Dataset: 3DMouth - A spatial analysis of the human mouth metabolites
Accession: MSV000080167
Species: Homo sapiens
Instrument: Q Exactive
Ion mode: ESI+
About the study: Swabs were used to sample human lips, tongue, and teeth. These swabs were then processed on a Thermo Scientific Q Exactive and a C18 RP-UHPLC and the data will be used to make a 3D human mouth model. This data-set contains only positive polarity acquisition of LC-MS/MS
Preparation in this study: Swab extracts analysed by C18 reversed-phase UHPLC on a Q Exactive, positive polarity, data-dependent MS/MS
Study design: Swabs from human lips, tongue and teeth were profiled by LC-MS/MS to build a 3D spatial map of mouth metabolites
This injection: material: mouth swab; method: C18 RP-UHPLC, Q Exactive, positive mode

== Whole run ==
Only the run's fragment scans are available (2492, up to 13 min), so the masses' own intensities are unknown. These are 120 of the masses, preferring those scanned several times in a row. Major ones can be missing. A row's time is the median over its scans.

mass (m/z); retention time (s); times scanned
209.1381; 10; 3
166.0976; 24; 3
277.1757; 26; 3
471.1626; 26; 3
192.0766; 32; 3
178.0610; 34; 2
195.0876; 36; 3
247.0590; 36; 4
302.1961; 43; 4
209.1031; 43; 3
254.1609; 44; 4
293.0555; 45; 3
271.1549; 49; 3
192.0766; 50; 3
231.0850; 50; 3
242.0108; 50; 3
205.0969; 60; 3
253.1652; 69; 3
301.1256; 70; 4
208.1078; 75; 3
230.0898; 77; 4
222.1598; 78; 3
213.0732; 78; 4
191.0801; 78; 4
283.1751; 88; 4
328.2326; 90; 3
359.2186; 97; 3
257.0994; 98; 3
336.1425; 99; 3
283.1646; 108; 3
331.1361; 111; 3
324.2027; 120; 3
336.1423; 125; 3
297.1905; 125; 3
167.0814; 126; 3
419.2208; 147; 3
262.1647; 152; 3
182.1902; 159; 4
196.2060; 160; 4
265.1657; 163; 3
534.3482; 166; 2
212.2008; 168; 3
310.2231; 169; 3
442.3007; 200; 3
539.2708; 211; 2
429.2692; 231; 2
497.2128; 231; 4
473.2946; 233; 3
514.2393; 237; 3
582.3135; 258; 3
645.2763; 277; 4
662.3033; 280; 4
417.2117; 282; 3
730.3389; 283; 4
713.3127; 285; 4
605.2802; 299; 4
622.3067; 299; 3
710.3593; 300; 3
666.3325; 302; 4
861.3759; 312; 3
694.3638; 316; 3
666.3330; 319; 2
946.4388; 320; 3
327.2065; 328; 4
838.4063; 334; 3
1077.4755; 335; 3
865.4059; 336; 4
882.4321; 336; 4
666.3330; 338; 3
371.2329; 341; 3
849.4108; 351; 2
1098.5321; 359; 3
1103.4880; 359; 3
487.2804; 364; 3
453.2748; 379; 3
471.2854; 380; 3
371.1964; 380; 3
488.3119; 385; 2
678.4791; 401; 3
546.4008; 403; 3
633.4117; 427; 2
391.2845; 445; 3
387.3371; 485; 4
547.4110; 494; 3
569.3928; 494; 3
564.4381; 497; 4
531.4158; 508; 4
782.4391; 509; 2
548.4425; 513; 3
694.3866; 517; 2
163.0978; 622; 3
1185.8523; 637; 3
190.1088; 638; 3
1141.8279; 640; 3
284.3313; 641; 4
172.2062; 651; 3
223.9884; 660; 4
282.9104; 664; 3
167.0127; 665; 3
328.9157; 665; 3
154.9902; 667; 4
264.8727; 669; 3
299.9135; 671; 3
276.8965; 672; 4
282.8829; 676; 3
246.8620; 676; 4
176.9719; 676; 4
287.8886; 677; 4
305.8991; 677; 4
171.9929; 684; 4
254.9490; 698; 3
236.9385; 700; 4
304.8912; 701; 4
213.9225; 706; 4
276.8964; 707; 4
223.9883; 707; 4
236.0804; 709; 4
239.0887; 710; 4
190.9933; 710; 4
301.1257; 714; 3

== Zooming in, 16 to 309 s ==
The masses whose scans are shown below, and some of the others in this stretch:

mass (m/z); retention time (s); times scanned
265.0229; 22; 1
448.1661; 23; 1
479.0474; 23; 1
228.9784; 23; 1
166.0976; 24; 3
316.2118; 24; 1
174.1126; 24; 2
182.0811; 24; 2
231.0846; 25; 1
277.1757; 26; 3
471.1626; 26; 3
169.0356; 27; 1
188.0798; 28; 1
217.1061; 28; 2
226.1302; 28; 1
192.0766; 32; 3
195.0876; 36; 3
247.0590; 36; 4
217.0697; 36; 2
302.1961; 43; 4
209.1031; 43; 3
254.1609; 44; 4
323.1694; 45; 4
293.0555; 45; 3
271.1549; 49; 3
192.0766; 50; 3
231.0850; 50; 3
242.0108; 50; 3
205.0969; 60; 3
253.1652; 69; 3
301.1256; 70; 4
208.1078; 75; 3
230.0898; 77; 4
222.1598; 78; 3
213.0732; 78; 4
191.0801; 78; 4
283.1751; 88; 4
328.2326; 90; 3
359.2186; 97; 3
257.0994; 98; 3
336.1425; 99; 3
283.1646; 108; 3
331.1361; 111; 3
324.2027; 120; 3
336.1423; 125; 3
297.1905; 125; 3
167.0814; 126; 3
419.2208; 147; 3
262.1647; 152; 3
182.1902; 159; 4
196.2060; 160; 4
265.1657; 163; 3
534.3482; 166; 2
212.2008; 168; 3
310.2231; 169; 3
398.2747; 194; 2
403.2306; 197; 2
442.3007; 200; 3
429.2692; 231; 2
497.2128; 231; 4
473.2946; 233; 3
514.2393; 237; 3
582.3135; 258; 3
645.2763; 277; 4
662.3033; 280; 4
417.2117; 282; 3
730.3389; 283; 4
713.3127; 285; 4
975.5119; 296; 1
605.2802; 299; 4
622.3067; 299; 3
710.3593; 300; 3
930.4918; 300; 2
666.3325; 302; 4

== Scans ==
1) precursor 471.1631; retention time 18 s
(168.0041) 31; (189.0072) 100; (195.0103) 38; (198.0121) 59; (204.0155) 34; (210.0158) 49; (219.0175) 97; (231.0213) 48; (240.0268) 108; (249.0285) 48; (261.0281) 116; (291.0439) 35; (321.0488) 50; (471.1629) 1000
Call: Best ion formula, uncertain: C20H32KO10+. Another ion of the same compound would help confirm this.

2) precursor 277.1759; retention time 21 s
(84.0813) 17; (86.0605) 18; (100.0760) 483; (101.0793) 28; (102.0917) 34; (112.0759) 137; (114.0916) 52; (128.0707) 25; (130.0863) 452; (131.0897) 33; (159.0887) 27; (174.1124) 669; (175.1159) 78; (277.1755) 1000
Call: C12H25N2O5+; most likely C12H24N2O5 as [M+H]+. No structure assigned. (p = 0.92). Class: Oxazinanes.
Chance of each structure for C12H24N2O5 [M+H]+: [O-][N+]1(CCOCC[N+]2([O-])CCOCC2)CCOCC1 (in silico) 0.15; 4-[2-(2-morpholin-4-yloxyethoxy)ethoxy]morpholine, C(CON1CCOCC1)OCCON1CCOCC1 0.04; something else 0.81
Peaks: m/z 100.0760 C5H10NO+; m/z 102.0917 C5H12NO+; m/z 112.0759 C6H10NO+; m/z 114.0916 C6H12NO+; m/z 130.0863 C6H12NO2+; m/z 174.1124 C8H16NO3+; m/z 277.1755 precursor

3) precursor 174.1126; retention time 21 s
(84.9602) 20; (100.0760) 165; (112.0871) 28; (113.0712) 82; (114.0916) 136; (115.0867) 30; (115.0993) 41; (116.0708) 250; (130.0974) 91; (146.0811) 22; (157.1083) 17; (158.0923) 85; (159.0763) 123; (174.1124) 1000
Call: C8H16NO3+; most likely C8H15NO3 as [M+H]+. No structure assigned. (p = 0.71).
Chance of each structure for C8H15NO3 [M+H]+: CC(=O)CC(C)NC(C)C(=O)O 0.13; something else 0.87
Peaks: m/z 100.0760 C5H10NO+ (C3H6O2 lost); m/z 114.0916 C6H12NO+ (C2H4O2 lost); m/z 116.0708 C5H10NO2+ (C3H6O lost); m/z 146.0811 C6H12NO3+ (C2H4 lost); m/z 174.1124 precursor

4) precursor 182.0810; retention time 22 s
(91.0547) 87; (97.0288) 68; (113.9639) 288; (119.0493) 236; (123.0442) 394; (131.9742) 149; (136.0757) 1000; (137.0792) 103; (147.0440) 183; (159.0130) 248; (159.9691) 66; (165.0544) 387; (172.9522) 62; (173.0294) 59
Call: Likely Tyrosine, NC(Cc1ccc(O)cc1)C(=O)O (C9H11NO3, [M+H]+). (p = 0.73).
Chance of each structure for C9H11NO3 [M+H]+: Tyrosine, NC(Cc1ccc(O)cc1)C(=O)O 0.73; something else 0.27
Peaks: m/z 91.0547 C7H7+ benzyl/tropylium; m/z 97.0288 C5H5O2+ (C4H7NO lost); m/z 119.0493 C8H7O+ (CH5NO2 lost); m/z 123.0442 C7H7O2+ (C2H5NO lost); m/z 136.0757 C8H10NO+ tyrosine immonium; m/z 147.0440 C9H7O2+ (H2O + NH3 lost); m/z 165.0544 C9H9O3+ (NH3 lost)

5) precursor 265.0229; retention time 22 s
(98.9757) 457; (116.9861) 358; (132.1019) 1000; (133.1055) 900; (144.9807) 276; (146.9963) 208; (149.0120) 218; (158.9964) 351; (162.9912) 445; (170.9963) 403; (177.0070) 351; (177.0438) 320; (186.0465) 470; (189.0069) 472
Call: Likely metal adduct ion. (p = 0.57)

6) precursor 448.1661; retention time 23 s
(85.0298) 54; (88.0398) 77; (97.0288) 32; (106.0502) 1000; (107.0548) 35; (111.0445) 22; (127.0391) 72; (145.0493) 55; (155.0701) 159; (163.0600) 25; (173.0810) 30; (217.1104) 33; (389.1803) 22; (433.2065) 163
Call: Formula candidates: C15H30NO14+, score 0.73. If C15H30NO14+: peaks explained: 145.0493 C6H9O4+, 127.0391 C6H7O3+. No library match.

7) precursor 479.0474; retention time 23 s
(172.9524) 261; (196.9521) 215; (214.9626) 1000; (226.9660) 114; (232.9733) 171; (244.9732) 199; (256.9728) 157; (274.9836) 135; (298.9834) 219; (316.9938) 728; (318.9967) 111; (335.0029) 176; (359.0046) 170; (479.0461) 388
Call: Likely inorganic or metal-containing ion. (p = 0.80)

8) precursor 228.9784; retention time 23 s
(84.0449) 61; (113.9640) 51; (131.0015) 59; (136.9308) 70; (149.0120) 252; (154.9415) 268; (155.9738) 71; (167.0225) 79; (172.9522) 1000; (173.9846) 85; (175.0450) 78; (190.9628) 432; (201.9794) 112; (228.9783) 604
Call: Likely inorganic or metal-containing ion. This scan alone may not settle the call. (p = 0.78)

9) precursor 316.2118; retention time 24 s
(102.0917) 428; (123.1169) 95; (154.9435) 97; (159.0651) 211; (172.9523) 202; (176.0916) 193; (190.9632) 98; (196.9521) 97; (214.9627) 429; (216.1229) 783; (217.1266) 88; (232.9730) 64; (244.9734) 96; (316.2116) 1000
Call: C16H30NO5+; most likely C16H29NO5 as [M+H]+. No structure assigned. (p = 0.81).
Chance of each structure for C16H29NO5 [M+H]+: COC(=O)CCC(=O)OCCN1C(C)(C)CC(O)CC1(C)C 0.20; C=C(CC(=O)OC)OOCCN1C(C)(C)CC(O)CC1(C)C 0.15; COC(=O)CCC(=O)OCCN1C(C)(C)CCC(O)C1(C)C 0.05; something else 0.60
Peaks: m/z 102.0917 C5H12NO+; m/z 123.1169 C9H15+; m/z 159.0651 C7H11O4+; m/z 176.0916 C7H14NO4+; m/z 216.1229 C10H18NO4+; m/z 316.2116 precursor

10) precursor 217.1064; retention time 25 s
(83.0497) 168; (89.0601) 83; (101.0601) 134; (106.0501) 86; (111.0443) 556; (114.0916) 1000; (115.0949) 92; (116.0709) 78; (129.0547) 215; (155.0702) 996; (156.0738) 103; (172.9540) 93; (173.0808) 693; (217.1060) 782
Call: C9H14N4NaO+ fits the precursor's mass; [M+Na]+ of C9H14N4O. Structure not assigned.
Peaks: m/z 83.0497 C5H7O+; m/z 114.0916 C6H12NO+; m/z 129.0547 C7H8NNa+•; m/z 217.1060 precursor

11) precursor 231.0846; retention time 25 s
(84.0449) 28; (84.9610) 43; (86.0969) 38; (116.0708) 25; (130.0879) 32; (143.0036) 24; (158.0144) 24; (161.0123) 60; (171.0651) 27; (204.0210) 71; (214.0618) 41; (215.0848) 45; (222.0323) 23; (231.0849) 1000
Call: Best ion formula, uncertain: C9H12N4NaO2+. Another ion of the same compound would help confirm this.

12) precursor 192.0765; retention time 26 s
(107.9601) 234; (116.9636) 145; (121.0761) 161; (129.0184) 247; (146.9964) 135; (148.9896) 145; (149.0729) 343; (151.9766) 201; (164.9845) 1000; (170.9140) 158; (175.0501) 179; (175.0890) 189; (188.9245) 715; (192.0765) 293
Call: Best ion formula, uncertain: C9H10N3O2+. Some main peaks are unassigned, so the spectrum may be mixed.

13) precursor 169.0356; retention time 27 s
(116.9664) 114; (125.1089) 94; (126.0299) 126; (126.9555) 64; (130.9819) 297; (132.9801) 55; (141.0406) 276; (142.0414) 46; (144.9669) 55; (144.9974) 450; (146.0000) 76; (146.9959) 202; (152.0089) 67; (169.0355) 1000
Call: The ion is C5H5N4O3+.

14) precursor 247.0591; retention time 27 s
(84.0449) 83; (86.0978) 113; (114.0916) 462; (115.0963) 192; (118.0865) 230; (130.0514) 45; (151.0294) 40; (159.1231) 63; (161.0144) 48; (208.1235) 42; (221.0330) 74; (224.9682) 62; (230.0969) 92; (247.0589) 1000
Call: Best ion formula, uncertain: C9H12KN4O2+. Another ion of the same compound would help confirm this.

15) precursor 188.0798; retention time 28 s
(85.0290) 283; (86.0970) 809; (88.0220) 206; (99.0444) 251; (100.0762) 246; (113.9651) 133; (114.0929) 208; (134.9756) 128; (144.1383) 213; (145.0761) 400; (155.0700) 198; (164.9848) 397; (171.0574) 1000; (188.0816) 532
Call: No confident formula. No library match.

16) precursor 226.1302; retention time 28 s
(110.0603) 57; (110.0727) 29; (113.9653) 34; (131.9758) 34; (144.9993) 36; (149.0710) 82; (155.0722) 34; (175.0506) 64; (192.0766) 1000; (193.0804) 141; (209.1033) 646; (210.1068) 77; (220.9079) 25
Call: Best ion formula, uncertain: C9H16N5O2+. Some main peaks are unassigned, so the spectrum may be mixed.

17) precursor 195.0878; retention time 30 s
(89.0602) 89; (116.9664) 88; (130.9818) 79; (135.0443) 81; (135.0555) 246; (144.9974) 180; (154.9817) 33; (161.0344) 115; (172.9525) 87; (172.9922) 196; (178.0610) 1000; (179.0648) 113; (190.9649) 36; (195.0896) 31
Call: The ion is C8H11N4O2+. (p = 1.00).
Chance of each structure for C8H10N4O2 [M+H]+: [3-(carbamoylamino)phenyl]urea, NC(=O)Nc1cccc(NC(N)=O)c1 0.38; 3-(2-carbamoylhydrazinyl)benzamide, NC(=O)NNc1cccc(C(N)=O)c1 0.04; something else 0.58
Peaks: m/z 135.0555 C7H7N2O+ (CH4N2O lost); m/z 178.0610 C8H8N3O2+ (NH3 lost); m/z 195.0896 precursor

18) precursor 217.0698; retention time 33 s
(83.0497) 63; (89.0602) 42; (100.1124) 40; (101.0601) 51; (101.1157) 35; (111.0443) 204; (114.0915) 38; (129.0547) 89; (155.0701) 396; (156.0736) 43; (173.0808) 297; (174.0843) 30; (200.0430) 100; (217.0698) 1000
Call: The ion is C8H10N4NaO2+. Another ion of the same compound would help confirm this. (p = 0.97).
Peaks: m/z 83.0497 C5H7O+; m/z 101.0601 C5H9O2+; m/z 111.0443 C6H7O2+; m/z 129.0547 C7H8NNa+•; m/z 200.0430 C8H7N3NaO2+ (NH3 lost); m/z 217.0698 precursor

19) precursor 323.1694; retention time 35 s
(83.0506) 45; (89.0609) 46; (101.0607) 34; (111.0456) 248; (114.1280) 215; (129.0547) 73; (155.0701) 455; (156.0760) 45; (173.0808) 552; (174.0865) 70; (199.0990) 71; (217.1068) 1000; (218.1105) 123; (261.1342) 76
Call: The ion is C14H27O8+. (p = 0.98). Class: Fatty Acyls.
Peaks: m/z 89.0609 C4H9O2+; m/z 129.0547 C6H9O3+; m/z 217.1068 C10H17O5+; m/z 261.1342 C12H21O6+ (C2H6O2 lost)

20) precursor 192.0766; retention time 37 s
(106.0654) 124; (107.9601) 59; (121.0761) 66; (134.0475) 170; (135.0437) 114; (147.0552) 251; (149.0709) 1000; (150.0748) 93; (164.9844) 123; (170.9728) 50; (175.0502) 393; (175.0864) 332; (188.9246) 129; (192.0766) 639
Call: C9H10N3O2+; most likely C9H9N3O2 as [M+H]+. No structure assigned. (p = 0.90).
Peaks: m/z 106.0654 C7H8N+ (C2H2N2O2 lost); m/z 121.0761 C7H9N2+ (C2HNO2 lost); m/z 134.0475 C7H6N2O+•; m/z 135.0437 C8H7O2+ (CH3N3 lost); m/z 147.0552 C8H7N2O+ (CH3NO lost); m/z 149.0709 C8H9N2O+ (HNCO lost); m/z 175.0502 C9H7N2O2+ (NH3 lost); m/z 192.0766 precursor

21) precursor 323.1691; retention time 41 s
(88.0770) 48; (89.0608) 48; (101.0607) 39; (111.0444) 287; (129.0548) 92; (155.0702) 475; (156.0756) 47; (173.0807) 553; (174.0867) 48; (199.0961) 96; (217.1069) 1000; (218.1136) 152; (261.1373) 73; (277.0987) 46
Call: The ion is C14H27O8+. (p = 0.98). Class: Fatty Acyls.
Peaks: m/z 89.0608 C4H9O2+; m/z 111.0444 C6H7O2+; m/z 129.0548 C6H9O3+; m/z 217.1069 C10H17O5+

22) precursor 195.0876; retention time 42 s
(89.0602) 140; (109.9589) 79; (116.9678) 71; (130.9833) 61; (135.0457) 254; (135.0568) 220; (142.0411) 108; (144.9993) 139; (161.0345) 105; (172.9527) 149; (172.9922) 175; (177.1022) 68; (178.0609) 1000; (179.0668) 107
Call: The ion is C8H11N4O2+. (p = 0.91).
Peaks: m/z 178.0609 C8H8N3O2+ (NH3 lost)

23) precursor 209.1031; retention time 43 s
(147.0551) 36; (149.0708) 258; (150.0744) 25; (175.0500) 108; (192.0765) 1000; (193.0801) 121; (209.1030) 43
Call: The ion is C9H13N4O2+. (p = 1.00).
Peaks: m/z 149.0708 C8H9N2O+ (CH4N2O lost); m/z 192.0765 C9H10N3O2+ (NH3 lost); m/z 209.1030 precursor

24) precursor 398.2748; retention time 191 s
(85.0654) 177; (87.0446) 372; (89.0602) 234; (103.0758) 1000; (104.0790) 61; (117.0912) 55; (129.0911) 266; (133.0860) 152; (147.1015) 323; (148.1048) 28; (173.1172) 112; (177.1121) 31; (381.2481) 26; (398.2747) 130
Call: [M+NH4]+ of C18H36O8; best candidate, uncertain: C=CCOCCOCCOCCOCCOCCOCCOCCOC. (p = 0.69). Class: Organooxygen compounds.
Chance of each structure for C18H36O8 [M+NH4]+: C=CCOCCOCCOCCOCCOCCOCCOCCOC 0.69; something else 0.31
Peaks: m/z 85.0654 C5H9O+; m/z 87.0446 C4H7O2+; m/z 89.0602 C4H9O2+; m/z 103.0758 C5H11O2+; m/z 117.0912 C6H13O2+; m/z 129.0911 C7H13O2+; m/z 147.1015 C7H15O3+; m/z 173.1172 C9H17O3+; m/z 398.2747 precursor

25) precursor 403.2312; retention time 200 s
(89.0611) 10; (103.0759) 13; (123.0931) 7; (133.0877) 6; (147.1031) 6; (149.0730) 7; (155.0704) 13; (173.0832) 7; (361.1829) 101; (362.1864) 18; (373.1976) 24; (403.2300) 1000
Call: Comes out with scan 24, and the two masses fit one molecule, C18H36O8, as [M+NH4]+ there and [M+Na]+ here. So this ion is probably C18H36NaO8+.
Peaks: m/z 103.0759 C5H11O2+; m/z 361.1829 C15H30NaO8+ (C3H6 lost); m/z 403.2300 precursor

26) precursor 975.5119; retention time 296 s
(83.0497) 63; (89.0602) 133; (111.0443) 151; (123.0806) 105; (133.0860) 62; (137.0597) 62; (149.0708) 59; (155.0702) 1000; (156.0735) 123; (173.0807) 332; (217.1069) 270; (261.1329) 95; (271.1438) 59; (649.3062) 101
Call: Fragments with one fitting formula: 111.0443 C6H7O2+, 89.0602 C4H9O2+, 83.0497 C5H7O+. No confident formula. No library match.

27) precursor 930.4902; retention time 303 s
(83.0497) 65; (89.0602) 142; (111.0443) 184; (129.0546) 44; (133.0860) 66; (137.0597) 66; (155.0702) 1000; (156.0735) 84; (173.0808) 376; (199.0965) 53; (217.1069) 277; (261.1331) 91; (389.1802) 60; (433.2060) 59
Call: Best ion formula, uncertain: C42H76NO21+. (p = 0.58).
Peaks: m/z 83.0497 C5H7O+; m/z 89.0602 C4H9O2+; m/z 111.0443 C6H7O2+; m/z 129.0546 C6H9O3+; m/z 137.0597 C8H9O2+; m/z 199.0965 C10H15O4+; m/z 217.1069 C10H17O5+; m/z 261.1331 C12H21O6+; m/z 389.1802 C18H29O9+; m/z 433.2060 C20H33O10+

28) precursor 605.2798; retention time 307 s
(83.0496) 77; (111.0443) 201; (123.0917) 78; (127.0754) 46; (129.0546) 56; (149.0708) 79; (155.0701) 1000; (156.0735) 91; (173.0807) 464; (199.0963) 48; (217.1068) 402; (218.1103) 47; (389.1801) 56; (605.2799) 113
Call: C28H45O14+; most likely C28H44O14 as [M+H]+. No structure assigned. (p = 0.71).
Peaks: m/z 83.0496 C5H7O+; m/z 111.0443 C6H7O2+; m/z 127.0754 C7H11O2+; m/z 129.0546 C6H9O3+; m/z 199.0963 C10H15O4+; m/z 217.1068 C10H17O5+; m/z 389.1801 C18H29O9+; m/z 605.2799 precursor

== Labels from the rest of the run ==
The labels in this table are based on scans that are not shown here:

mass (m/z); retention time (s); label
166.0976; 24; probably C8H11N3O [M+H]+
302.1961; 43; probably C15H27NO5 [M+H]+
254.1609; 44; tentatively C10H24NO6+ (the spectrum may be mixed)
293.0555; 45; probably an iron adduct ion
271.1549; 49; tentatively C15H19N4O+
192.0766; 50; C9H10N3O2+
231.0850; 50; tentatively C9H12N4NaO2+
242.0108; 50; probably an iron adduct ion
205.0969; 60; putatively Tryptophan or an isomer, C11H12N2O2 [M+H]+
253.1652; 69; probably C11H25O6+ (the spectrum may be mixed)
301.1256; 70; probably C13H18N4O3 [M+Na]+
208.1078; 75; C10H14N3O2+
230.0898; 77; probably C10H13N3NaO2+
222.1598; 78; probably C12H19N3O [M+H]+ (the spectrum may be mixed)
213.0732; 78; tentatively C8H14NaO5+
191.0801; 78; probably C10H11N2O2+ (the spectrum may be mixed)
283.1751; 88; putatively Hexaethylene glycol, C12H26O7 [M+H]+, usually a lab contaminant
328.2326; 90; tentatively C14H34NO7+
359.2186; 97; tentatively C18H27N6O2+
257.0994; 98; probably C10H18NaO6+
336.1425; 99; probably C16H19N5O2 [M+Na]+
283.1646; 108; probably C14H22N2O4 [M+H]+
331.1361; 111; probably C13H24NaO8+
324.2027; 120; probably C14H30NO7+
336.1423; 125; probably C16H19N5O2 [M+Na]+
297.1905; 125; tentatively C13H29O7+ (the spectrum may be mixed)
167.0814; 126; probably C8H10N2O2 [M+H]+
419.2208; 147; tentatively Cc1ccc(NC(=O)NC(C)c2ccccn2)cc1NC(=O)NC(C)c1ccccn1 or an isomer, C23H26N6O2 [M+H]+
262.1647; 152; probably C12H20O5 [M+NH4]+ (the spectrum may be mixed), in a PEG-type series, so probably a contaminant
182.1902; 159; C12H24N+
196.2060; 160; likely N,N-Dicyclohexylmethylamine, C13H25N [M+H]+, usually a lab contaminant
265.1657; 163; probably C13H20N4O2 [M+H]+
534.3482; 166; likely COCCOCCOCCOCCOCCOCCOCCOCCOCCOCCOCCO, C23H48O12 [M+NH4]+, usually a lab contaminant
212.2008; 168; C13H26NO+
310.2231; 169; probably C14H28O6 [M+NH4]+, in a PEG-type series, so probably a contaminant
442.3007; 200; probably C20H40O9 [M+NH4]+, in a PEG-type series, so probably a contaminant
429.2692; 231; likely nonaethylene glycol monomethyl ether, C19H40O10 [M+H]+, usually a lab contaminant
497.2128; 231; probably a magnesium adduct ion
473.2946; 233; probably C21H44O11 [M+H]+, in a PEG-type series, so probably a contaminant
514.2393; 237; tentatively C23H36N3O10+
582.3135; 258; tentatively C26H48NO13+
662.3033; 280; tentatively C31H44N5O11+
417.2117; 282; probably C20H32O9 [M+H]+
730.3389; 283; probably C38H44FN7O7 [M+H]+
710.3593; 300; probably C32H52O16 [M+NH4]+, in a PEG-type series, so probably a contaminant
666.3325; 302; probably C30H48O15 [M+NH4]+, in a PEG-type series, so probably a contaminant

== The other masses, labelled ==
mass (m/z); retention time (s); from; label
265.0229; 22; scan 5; probably a metal adduct ion
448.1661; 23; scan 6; unassigned
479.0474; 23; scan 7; probably an inorganic or metal-containing ion
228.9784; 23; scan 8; probably an inorganic or metal-containing ion
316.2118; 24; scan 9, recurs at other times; probably C16H29NO5 [M+H]+ (perhaps background, or a peak's tail)
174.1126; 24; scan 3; probably C8H15NO3 [M+H]+
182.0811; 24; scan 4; likely Tyrosine, C9H11NO3 [M+H]+
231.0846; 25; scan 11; tentatively C9H12N4NaO2+
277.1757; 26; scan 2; probably C12H24N2O5 [M+H]+
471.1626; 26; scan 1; tentatively C20H32KO10+
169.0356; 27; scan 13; probably C5H5N4O3+
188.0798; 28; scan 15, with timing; probably [M+Na]+ of the molecule that gives 166.0976 (C8H11N3O)
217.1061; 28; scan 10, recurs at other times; probably C9H14N4O [M+Na]+ (perhaps background, or a peak's tail)
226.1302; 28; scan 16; tentatively C9H16N5O2+ (the spectrum may be mixed)
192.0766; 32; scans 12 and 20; probably C9H9N3O2 [M+H]+
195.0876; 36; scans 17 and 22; C8H11N4O2+
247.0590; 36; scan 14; tentatively C9H12KN4O2+
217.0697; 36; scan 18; probably C8H10N4NaO2+
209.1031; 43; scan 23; C9H13N4O2+
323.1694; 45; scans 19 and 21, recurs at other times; C14H27O8+ (perhaps background, or a peak's tail)
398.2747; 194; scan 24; tentatively C=CCOCCOCCOCCOCCOCCOCCOCCOC, C18H36O8 [M+NH4]+, usually a lab contaminant
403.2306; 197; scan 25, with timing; probably [M+Na]+ of the molecule that gives 398.2747 (tentatively C=CCOCCOCCOCCOCCOCCOCCOCCOC), usually a lab contaminant
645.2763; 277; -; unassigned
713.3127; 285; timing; probably [M+H-NH3]+ of the molecule that gives 730.3389 (C38H44FN7O7)
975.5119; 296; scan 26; unassigned
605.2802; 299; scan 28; probably C28H44O14 [M+H]+
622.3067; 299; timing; probably [M+NH4]+ of the molecule that gives 605.2802 (C28H44O14)
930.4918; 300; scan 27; tentatively C42H76NO21+, in a PEG-type series, so probably a contaminant

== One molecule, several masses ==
- At 24 s, 2 masses probably come from one molecule, C8H11N3O: 166.0976 [M+H]+ and 188.0798 [M+Na]+.
- At 194 s, 2 masses probably come from one molecule, tentatively C=CCOCCOCCOCCOCCOCCOCCOCCOC (C18H36O8), usually a lab contaminant: 398.2747 [M+NH4]+ and 403.2306 [M+Na]+.
- At 283 s, 2 masses probably come from one molecule, C38H44FN7O7: 730.3389 [M+H]+ and 713.3127 [M+H-NH3]+.
- At 299 s, 2 masses probably come from one molecule, C28H44O14: 605.2802 [M+H]+ and 622.3067 [M+NH4]+.